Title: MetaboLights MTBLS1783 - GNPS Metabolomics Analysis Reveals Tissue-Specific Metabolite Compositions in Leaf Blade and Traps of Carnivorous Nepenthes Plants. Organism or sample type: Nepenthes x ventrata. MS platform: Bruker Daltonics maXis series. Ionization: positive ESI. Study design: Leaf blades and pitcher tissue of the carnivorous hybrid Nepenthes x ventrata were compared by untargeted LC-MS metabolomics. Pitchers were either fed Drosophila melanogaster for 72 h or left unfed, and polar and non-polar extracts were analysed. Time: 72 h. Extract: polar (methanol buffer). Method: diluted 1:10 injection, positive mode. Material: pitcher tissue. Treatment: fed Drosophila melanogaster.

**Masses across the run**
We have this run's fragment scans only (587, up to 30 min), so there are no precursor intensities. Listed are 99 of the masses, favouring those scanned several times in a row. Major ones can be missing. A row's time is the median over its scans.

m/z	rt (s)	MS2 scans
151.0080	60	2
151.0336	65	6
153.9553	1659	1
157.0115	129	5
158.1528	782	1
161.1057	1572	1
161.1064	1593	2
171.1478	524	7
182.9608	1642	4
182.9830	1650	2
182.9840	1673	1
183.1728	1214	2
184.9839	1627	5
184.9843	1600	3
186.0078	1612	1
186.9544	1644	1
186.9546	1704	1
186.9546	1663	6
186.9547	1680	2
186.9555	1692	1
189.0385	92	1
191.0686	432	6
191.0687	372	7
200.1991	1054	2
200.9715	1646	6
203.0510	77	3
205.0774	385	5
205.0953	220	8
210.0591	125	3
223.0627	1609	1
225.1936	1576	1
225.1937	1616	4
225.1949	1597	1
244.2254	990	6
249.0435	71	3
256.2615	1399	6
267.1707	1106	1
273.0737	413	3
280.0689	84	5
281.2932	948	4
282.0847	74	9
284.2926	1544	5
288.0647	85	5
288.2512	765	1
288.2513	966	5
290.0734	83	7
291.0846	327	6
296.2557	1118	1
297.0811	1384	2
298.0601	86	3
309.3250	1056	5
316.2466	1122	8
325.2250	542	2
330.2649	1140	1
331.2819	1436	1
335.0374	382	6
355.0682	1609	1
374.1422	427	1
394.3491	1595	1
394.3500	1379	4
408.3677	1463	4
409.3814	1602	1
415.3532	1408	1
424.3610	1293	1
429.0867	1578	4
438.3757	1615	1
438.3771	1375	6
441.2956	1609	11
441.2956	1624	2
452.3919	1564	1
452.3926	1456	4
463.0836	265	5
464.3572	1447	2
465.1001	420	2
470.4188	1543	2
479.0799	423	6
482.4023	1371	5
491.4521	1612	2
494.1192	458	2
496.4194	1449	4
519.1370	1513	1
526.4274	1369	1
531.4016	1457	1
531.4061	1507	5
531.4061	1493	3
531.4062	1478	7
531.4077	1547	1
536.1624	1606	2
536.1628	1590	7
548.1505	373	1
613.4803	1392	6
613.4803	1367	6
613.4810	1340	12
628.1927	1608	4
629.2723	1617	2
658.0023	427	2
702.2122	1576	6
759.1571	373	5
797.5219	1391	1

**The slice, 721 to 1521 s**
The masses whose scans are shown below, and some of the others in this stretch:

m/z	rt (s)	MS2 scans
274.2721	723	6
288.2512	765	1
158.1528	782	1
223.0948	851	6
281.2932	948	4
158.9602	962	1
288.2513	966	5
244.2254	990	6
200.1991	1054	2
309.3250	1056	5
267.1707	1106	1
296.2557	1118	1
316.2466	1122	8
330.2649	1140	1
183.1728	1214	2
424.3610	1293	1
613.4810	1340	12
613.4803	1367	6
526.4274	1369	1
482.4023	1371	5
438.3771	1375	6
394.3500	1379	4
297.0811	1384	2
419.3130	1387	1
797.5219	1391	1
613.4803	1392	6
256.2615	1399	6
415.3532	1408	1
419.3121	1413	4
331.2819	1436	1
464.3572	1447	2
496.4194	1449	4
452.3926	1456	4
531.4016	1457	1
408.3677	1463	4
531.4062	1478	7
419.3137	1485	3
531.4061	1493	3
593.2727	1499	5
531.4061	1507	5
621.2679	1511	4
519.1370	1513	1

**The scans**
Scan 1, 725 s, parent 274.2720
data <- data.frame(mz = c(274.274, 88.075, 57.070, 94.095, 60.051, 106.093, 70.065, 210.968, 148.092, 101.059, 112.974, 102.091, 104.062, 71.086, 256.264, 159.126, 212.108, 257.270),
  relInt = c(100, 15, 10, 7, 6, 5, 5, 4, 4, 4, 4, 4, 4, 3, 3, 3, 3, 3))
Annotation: The ion is C16H36NO2+. Confidence 0.98.
Peak assignments:
57.070 = C4H9+
70.065 = C4H8N+
71.086 = C5H11+
88.075 = C4H10NO+
101.059 = C5H9O2+
102.091 = C5H12NO+
256.264 = C16H34NO+ (loss of H2O)
274.274 = C16H36NO2+ (precursor)

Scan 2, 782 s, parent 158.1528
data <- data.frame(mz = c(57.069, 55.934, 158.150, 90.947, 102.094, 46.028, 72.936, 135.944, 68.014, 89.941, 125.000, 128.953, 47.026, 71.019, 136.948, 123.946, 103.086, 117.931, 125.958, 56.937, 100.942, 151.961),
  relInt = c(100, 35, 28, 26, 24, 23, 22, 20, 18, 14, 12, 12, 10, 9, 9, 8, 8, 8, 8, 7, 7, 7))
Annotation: Ion C9H20NO+, likely [M+H]+ of C9H19NO; structure open. Some main peaks are unassigned, so the spectrum may be mixed.

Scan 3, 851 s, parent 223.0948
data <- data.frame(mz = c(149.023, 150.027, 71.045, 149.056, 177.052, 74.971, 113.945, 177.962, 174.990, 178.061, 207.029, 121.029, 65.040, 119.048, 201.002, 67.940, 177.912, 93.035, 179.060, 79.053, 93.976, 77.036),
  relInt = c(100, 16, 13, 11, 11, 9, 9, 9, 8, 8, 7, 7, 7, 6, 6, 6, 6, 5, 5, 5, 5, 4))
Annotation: Ion C12H15O4+, likely [M+H]+ of C12H14O4; structure open. Confidence 0.86.
Peak assignments:
79.053 = C6H7+
93.035 = C6H5O+
119.048 = C8H7O+
121.029 = C7H5O2+
149.023 = C8H5O3+ (loss of C4H10O)

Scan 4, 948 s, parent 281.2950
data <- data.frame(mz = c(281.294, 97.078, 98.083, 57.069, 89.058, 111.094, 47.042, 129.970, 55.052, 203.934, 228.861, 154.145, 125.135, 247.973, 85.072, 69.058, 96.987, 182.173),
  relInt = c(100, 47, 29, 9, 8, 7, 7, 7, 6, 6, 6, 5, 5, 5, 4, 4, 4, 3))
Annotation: The ion is C18H37N2+. This scan alone may not settle the call.

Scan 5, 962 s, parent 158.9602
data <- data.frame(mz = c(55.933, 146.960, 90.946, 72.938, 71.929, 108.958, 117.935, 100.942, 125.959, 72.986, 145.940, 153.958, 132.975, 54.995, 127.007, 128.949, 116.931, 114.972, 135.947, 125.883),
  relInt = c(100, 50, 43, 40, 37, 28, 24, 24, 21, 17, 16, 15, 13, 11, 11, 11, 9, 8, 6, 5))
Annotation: Reads as inorganic or metal-containing ion. Confidence 0.80.

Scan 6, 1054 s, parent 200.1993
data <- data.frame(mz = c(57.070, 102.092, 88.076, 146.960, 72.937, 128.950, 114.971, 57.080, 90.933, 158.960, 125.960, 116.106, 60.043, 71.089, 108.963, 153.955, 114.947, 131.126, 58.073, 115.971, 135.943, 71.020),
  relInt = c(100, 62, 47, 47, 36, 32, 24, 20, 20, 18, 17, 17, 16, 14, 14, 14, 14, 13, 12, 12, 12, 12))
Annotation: Tentative formulas, best first: C12H26NO+ 0.16. Low-mass fragments fit 88.076 C4H10NO+, 57.070 C4H9+.

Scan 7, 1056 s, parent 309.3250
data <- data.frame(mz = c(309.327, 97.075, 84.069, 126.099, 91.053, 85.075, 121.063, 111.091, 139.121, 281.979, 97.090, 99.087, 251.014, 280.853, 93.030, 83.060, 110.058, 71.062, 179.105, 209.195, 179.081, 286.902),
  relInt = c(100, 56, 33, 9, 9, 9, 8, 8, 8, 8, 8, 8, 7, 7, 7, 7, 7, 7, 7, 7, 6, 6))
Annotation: Tentatively 2-heptadecyl-4,5-dihydro-1H-imidazole, CCCCCCCCCCCCCCCCCC1=NCCN1 or a related isomer (C20H40N2, [M+H]+).

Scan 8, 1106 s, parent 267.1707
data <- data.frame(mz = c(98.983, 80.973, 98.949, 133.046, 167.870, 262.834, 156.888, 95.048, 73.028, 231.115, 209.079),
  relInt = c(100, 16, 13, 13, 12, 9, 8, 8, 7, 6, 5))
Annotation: Ion C12H28O4P+, likely [M+H]+ of C12H27O4P; structure open. Confidence 0.85.
Peak assignments:
80.973 = H2O3P+
95.048 = C6H7O+
98.983 = H4O4P+
Chance of each structure for C12H27O4P [M+H]+:
0.15 Triisobutyl phosphate, CC(C)COP(=O)(OCC(C)C)OCC(C)C
0.07 Tributyl phosphate, CCCCOP(=O)(OCCCC)OCCCC
0.78 not listed

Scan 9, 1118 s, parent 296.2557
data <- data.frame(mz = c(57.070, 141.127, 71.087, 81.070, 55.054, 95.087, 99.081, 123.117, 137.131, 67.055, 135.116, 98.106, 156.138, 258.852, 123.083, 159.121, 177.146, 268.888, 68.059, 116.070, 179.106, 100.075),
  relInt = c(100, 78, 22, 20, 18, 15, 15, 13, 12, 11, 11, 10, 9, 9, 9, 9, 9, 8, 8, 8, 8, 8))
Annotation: Tentative composition C18H34NO2+. Confidence 0.77.
Peak assignments:
55.054 = C4H7+
57.070 = C4H9+
67.055 = C5H7+
71.087 = C5H11+
81.070 = C6H9+
99.081 = C6H11O+
100.075 = C5H10NO+
116.070 = C5H10NO2+
123.117 = C9H15+
135.116 = C10H15+
141.127 = C9H17O+
156.138 = C9H18NO+

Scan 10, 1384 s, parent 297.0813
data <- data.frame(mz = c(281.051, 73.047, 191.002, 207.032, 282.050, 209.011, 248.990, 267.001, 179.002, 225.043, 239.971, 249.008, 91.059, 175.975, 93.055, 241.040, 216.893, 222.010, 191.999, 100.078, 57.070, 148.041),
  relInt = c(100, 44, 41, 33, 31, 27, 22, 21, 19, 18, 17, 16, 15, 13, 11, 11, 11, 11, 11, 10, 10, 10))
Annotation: Reads as siloxane background ion. Confidence 0.95.

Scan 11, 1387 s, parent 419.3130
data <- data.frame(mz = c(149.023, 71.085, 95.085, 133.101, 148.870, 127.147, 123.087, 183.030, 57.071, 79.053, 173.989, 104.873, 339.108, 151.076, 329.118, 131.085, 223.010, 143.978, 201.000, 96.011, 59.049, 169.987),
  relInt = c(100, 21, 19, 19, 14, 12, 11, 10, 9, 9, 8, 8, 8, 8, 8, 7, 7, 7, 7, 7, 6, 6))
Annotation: Ion C26H43O4+, likely [M+H]+ of C26H42O4; structure open. Confidence 0.71. Class: Benzene and substituted derivatives.
Peak assignments:
57.071 = C4H9+
59.049 = C3H7O+
71.085 = C5H11+
79.053 = C6H7+
95.085 = C7H11+
127.147 = C9H19+
131.085 = C10H11+
133.101 = C10H13+
149.023 = C8H5O3+
151.076 = C9H11O2+
Chance of each structure for C26H42O4 [M+H]+:
0.06 Diisononyl phthalate, CC(C)CCCCCCOC(=O)c1ccccc1C(=O)OCCCCCCC(C)C
0.04 Octyl decyl phthalate, CCCCCCCCCCOC(=O)c1ccccc1C(=O)OCCCCCCCC
0.03 Maxacalcitol, C=C1C(=CC=C2CCCC3(C)C2CCC3C(C)OCCC(C)(C)O)CC(O)CC1O
0.87 not listed

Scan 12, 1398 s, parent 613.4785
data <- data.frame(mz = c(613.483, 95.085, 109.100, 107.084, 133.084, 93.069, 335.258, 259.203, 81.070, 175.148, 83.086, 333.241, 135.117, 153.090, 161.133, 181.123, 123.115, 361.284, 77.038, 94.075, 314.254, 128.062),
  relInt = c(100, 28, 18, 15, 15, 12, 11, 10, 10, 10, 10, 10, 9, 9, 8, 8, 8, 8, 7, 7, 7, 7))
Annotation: Ion C39H65O5+, likely [M+H]+ of C39H64O5; structure open. Confidence 0.85. Class: Glycerolipids. This scan alone may not settle the call.
Peak assignments:
77.038 = C6H5+
81.070 = C6H9+
83.086 = C6H11+
93.069 = C7H9+
95.085 = C7H11+
109.100 = C8H13+
128.062 = C10H8+•
135.117 = C10H15+
153.090 = C9H13O2+
161.133 = C12H17+
175.148 = C13H19+
181.123 = C11H17O2+
259.203 = C18H27O+
333.241 = C21H33O3+
335.258 = C21H35O3+
613.483 = C39H65O5+ (precursor)

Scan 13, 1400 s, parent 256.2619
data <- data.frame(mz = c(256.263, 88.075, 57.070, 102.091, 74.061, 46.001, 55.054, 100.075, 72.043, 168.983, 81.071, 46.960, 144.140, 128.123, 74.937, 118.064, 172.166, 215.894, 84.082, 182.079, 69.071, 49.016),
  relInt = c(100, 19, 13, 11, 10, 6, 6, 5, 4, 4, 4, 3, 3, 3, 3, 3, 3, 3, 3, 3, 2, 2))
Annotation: Tentatively Palmitamide, CCCCCCCCCCCCCCCC(N)=O or a related isomer (C16H33NO, [M+H]+). Confidence 0.70. Class: Fatty Acyls.
Peak assignments:
55.054 = C4H7+
57.070 = C4H9+
69.071 = C5H9+
74.061 = C3H8NO+
81.071 = C6H9+
84.082 = C5H10N+
88.075 = C4H10NO+
100.075 = C5H10NO+
102.091 = C5H12NO+
256.263 = C16H34NO+ (precursor)
Chance of each structure for C16H33NO [M+H]+:
0.26 Palmitamide, CCCCCCCCCCCCCCCC(N)=O
0.74 not listed

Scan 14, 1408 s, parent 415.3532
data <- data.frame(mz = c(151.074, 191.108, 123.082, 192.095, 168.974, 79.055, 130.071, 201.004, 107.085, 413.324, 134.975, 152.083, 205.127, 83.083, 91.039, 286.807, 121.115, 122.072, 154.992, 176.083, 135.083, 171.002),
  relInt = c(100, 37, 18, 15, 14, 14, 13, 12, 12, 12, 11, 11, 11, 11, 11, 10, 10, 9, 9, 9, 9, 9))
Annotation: Tentative composition C28H47O2+. This scan alone may not settle the call. Some main peaks are unassigned, so the spectrum may be mixed.

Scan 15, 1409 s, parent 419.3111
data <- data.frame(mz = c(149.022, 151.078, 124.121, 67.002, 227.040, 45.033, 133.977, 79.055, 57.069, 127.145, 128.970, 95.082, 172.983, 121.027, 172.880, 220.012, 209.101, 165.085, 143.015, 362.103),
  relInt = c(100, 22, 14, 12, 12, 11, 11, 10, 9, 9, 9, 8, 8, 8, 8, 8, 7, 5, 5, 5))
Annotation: Tentative composition C26H43O4+. Some main peaks are unassigned, so the spectrum may be mixed.

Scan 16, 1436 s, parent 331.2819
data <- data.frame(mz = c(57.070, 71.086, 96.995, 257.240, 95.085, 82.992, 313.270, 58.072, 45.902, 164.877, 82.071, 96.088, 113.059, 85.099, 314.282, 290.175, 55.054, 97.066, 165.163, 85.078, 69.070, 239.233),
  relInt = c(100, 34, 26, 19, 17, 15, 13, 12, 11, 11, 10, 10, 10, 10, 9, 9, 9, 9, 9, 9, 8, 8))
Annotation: Ion C19H39O4+, likely [M+H]+ of C19H38O4; structure open. Confidence 0.80.
Peak assignments:
55.054 = C4H7+
57.070 = C4H9+
69.070 = C5H9+
71.086 = C5H11+
95.085 = C7H11+
113.059 = C6H9O2+
165.163 = C12H21+

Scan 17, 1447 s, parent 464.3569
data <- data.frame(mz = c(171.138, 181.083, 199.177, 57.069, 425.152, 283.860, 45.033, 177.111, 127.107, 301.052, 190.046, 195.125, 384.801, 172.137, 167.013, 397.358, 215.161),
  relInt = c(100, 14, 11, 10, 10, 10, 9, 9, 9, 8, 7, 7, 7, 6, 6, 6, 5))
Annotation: Tentative composition C24H50NO7+. Confidence 0.75.
Peak assignments:
45.033 = C2H5O+
57.069 = C4H9+
171.138 = C10H19O2+
Chance of each structure for C24H46O7 [M+NH4]+:
0.31 Tetraethylene glycol di(2-ethylhexanoate), CCCCC(CC)C(=O)OCCOCCOCCOCCOC(=O)C(CC)CCCC
0.07 CC(C)CCCCC(=O)OCCOCCOCCOCCOC(=O)CCCCC(C)C
0.07 CCCCCCCC(=O)OCCOCCOCCOCCOC(=O)C(CC)CCCC
0.05 2-[2-[2-(2-octanoyloxyethoxy)ethoxy]ethoxy]ethyl octanoate, CCCCCCCC(=O)OCCOCCOCCOCCOC(=O)CCCCCCC
0.50 not listed

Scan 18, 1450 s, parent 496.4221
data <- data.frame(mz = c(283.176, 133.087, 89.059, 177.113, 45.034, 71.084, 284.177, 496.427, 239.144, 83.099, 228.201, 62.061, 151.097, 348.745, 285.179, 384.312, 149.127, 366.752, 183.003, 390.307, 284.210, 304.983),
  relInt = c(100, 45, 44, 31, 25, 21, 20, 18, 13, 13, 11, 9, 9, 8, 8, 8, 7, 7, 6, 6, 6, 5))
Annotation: Tentative composition C26H58NO7+. Confidence 0.67.
Peak assignments:
45.034 = C2H5O+
71.084 = C5H11+
151.097 = C6H15O4+
283.176 = C12H27O7+
Chance of each structure for C26H54O7 [M+NH4]+:
0.17 3,6,9,12,15,18-Hexaoxadotriacontan-1-ol, CCCCCCCCCCCCCCOCCOCCOCCOCCOCCOCCO
0.07 CCCCCCCCCCCCC(C)OCCOCCOCCOCCOCCOCCO (in silico)
0.76 not listed

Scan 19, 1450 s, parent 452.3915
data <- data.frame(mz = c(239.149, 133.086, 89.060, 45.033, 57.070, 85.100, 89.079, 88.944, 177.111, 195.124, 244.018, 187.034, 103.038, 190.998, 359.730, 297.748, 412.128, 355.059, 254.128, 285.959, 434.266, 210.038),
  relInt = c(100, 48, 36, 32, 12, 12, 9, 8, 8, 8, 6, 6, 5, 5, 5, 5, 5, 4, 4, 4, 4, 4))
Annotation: Tentative composition C24H54NO6+. This scan alone may not settle the call. Confidence 0.73.
Peak assignments:
45.033 = C2H5O+
57.070 = C4H9+
85.100 = C6H13+
103.038 = C4H7O3+
195.124 = C8H19O5+
239.149 = C10H23O6+
Chance of each structure for C24H50O6 [M+NH4]+:
0.27 CCCCCCCCCCCCCCOCCOCCOCCOCCOCCO
0.06 CCCCCCCOCCOCCOCCOCCOCCOCCCCCCC
0.67 not listed

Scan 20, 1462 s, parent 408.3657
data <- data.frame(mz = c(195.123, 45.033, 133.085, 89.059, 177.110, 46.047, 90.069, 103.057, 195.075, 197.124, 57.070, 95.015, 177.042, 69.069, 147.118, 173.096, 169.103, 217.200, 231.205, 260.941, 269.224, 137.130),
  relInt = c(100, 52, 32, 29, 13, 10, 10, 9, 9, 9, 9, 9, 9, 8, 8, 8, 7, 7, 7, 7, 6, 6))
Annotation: Tentative composition C22H50NO5+. Confidence 0.58.
Peak assignments:
45.033 = C2H5O+
57.070 = C4H9+
69.069 = C5H9+
195.123 = C8H19O5+
Chance of each structure for C22H46O5 [M+NH4]+:
0.39 2-[2-[2-(2-tetradecoxyethoxy)ethoxy]ethoxy]ethanol, CCCCCCCCCCCCCCOCCOCCOCCOCCO
0.61 not listed

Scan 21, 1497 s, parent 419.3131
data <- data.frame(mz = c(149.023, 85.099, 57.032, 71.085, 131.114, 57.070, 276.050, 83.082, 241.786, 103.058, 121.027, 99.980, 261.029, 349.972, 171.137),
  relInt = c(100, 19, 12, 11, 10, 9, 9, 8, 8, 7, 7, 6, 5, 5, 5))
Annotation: Ion C26H43O4+, likely [M+H]+ of C26H42O4; structure open. Confidence 0.77. Class: Benzene and substituted derivatives. This scan alone may not settle the call.
Peak assignments:
57.032 = C3H5O+
57.070 = C4H9+
71.085 = C5H11+
121.027 = C7H5O2+
149.023 = C8H5O3+
171.137 = C10H19O2+
Chance of each structure for C26H42O4 [M+H]+:
0.12 Diisononyl phthalate, CC(C)CCCCCCOC(=O)c1ccccc1C(=O)OCCCCCCC(C)C
0.03 Octyl decyl phthalate, CCCCCCCCCCOC(=O)c1ccccc1C(=O)OCCCCCCCC
0.85 not listed

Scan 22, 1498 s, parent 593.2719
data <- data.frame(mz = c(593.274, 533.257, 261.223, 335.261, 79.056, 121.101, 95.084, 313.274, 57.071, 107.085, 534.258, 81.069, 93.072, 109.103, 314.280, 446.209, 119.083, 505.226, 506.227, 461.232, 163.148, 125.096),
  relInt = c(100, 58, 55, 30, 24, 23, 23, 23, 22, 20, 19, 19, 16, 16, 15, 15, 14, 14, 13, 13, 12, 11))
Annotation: Tentative composition C35H37N4O5+. This scan alone may not settle the call.

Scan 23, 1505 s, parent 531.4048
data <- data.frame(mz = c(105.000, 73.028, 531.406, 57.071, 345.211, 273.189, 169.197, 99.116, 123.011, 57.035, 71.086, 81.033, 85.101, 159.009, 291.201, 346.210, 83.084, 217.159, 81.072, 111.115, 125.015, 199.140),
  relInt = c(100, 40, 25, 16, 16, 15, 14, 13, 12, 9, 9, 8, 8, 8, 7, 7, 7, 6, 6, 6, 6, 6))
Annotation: Ion C30H59O5S+, likely [M+H]+ of C30H58O5S; structure open. Confidence 0.93. Class: Carboxylic acids and derivatives.
Peak assignments:
57.071 = C4H9+
71.086 = C5H11+
73.028 = C3H5O2+
81.033 = C5H5O+
83.084 = C6H11+
85.101 = C6H13+
99.116 = C7H15+
105.000 = C3H5O2S+
123.011 = C3H7O3S+
217.159 = C15H21O+
273.189 = C15H29O2S+
345.211 = C18H33O4S+
531.406 = C30H59O5S+ (precursor)

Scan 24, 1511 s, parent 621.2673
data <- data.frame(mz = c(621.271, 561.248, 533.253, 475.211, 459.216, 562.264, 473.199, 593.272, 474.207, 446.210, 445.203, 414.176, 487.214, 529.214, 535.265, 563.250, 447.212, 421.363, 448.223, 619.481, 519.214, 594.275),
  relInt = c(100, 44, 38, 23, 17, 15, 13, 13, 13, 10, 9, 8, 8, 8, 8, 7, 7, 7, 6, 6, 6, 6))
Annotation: Tentative composition C33H42NaO10+. This scan alone may not settle the call. Confidence 0.73.
Peak assignments:
447.212 = C26H32NaO5+
487.214 = C30H31O6+
535.265 = C30H40NaO7+ (loss of C3H2O3)
593.272 = C32H42NaO9+ (loss of CO)
621.271 = C33H42NaO10+ (precursor)

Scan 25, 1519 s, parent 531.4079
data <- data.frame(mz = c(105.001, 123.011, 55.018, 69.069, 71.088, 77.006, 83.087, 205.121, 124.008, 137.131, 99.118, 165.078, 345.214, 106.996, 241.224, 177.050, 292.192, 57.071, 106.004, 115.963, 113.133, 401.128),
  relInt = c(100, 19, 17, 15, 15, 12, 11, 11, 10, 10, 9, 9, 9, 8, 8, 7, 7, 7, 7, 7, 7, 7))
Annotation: Ion C30H59O5S+, likely [M+H]+ of C30H58O5S; structure open. Confidence 0.80. Class: Carboxylic acids and derivatives.
Peak assignments:
55.018 = C3H3O+
57.071 = C4H9+
69.069 = C5H9+
77.006 = C2H5OS+
83.087 = C6H11+
105.001 = C3H5O2S+
106.996 = C2H3O5+
113.133 = C8H17+
123.011 = C3H7O3S+
137.131 = C10H17+
205.121 = C13H17O2+
Chance of each structure for C30H58O5S [M+H]+:
0.26 Didodecyl 3,3'-sulphinylbispropionate, CCCCCCCCCCCCOC(=O)CC[S+]([O-])CCC(=O)OCCCCCCCCCCCC
0.12 CCCCCCCCCCCCOC(=O)CCSCCC(=O)OCCCCCCC(O)CCCCC
0.05 CCCCCCCCCCCCOC(=O)CCSCC(O)C(=O)OCCCCCCCCCCCC
0.57 not listed

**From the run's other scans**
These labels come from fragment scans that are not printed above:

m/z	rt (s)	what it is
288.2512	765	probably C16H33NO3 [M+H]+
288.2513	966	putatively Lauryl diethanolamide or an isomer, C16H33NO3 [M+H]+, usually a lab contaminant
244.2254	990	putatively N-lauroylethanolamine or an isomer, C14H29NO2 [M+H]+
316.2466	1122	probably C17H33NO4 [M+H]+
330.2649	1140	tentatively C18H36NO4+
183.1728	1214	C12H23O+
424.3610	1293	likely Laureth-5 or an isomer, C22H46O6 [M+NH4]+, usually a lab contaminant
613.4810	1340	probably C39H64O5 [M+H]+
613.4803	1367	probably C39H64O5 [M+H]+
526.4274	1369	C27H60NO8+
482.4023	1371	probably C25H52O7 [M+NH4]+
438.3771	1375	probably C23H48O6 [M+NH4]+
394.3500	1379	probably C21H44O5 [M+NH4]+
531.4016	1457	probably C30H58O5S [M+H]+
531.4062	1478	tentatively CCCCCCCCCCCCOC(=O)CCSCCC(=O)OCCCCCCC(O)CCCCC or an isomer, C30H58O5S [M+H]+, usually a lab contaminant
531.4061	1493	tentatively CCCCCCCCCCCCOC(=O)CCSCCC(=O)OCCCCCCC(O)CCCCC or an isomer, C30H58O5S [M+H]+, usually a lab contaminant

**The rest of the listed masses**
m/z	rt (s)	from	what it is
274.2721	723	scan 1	C16H36NO2+
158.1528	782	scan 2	probably C9H19NO [M+H]+ (the spectrum may be mixed)
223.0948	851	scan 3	probably C12H14O4 [M+H]+
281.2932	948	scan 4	probably C18H37N2+
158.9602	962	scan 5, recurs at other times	probably an inorganic or metal-containing ion (perhaps background, or a peak's tail)
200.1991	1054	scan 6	not assigned
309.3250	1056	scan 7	tentatively 2-heptadecyl-4,5-dihydro-1H-imidazole or an isomer, C20H40N2 [M+H]+, usually a lab contaminant
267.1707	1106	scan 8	probably C12H27O4P [M+H]+
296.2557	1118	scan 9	tentatively C18H34NO2+
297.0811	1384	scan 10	probably a siloxane background ion
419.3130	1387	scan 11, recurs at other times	probably C26H42O4 [M+H]+ (perhaps background, or a peak's tail)
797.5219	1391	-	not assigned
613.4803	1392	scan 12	probably C39H64O5 [M+H]+
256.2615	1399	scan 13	tentatively Palmitamide or an isomer, C16H33NO [M+H]+, usually a lab contaminant
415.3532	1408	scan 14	tentatively C28H47O2+ (the spectrum may be mixed)
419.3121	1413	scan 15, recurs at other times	tentatively C26H43O4+ (the spectrum may be mixed) (perhaps background, or a peak's tail)
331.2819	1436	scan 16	probably C19H38O4 [M+H]+
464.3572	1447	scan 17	tentatively C24H50NO7+
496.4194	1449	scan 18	tentatively C26H58NO7+
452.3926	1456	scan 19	tentatively C24H54NO6+
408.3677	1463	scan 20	tentatively C22H50NO5+
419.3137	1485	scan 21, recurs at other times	probably C26H42O4 [M+H]+ (perhaps background, or a peak's tail)
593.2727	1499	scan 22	tentatively C35H37N4O5+
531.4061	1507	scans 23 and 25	probably C30H58O5S [M+H]+
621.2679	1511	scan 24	tentatively C33H42NaO10+
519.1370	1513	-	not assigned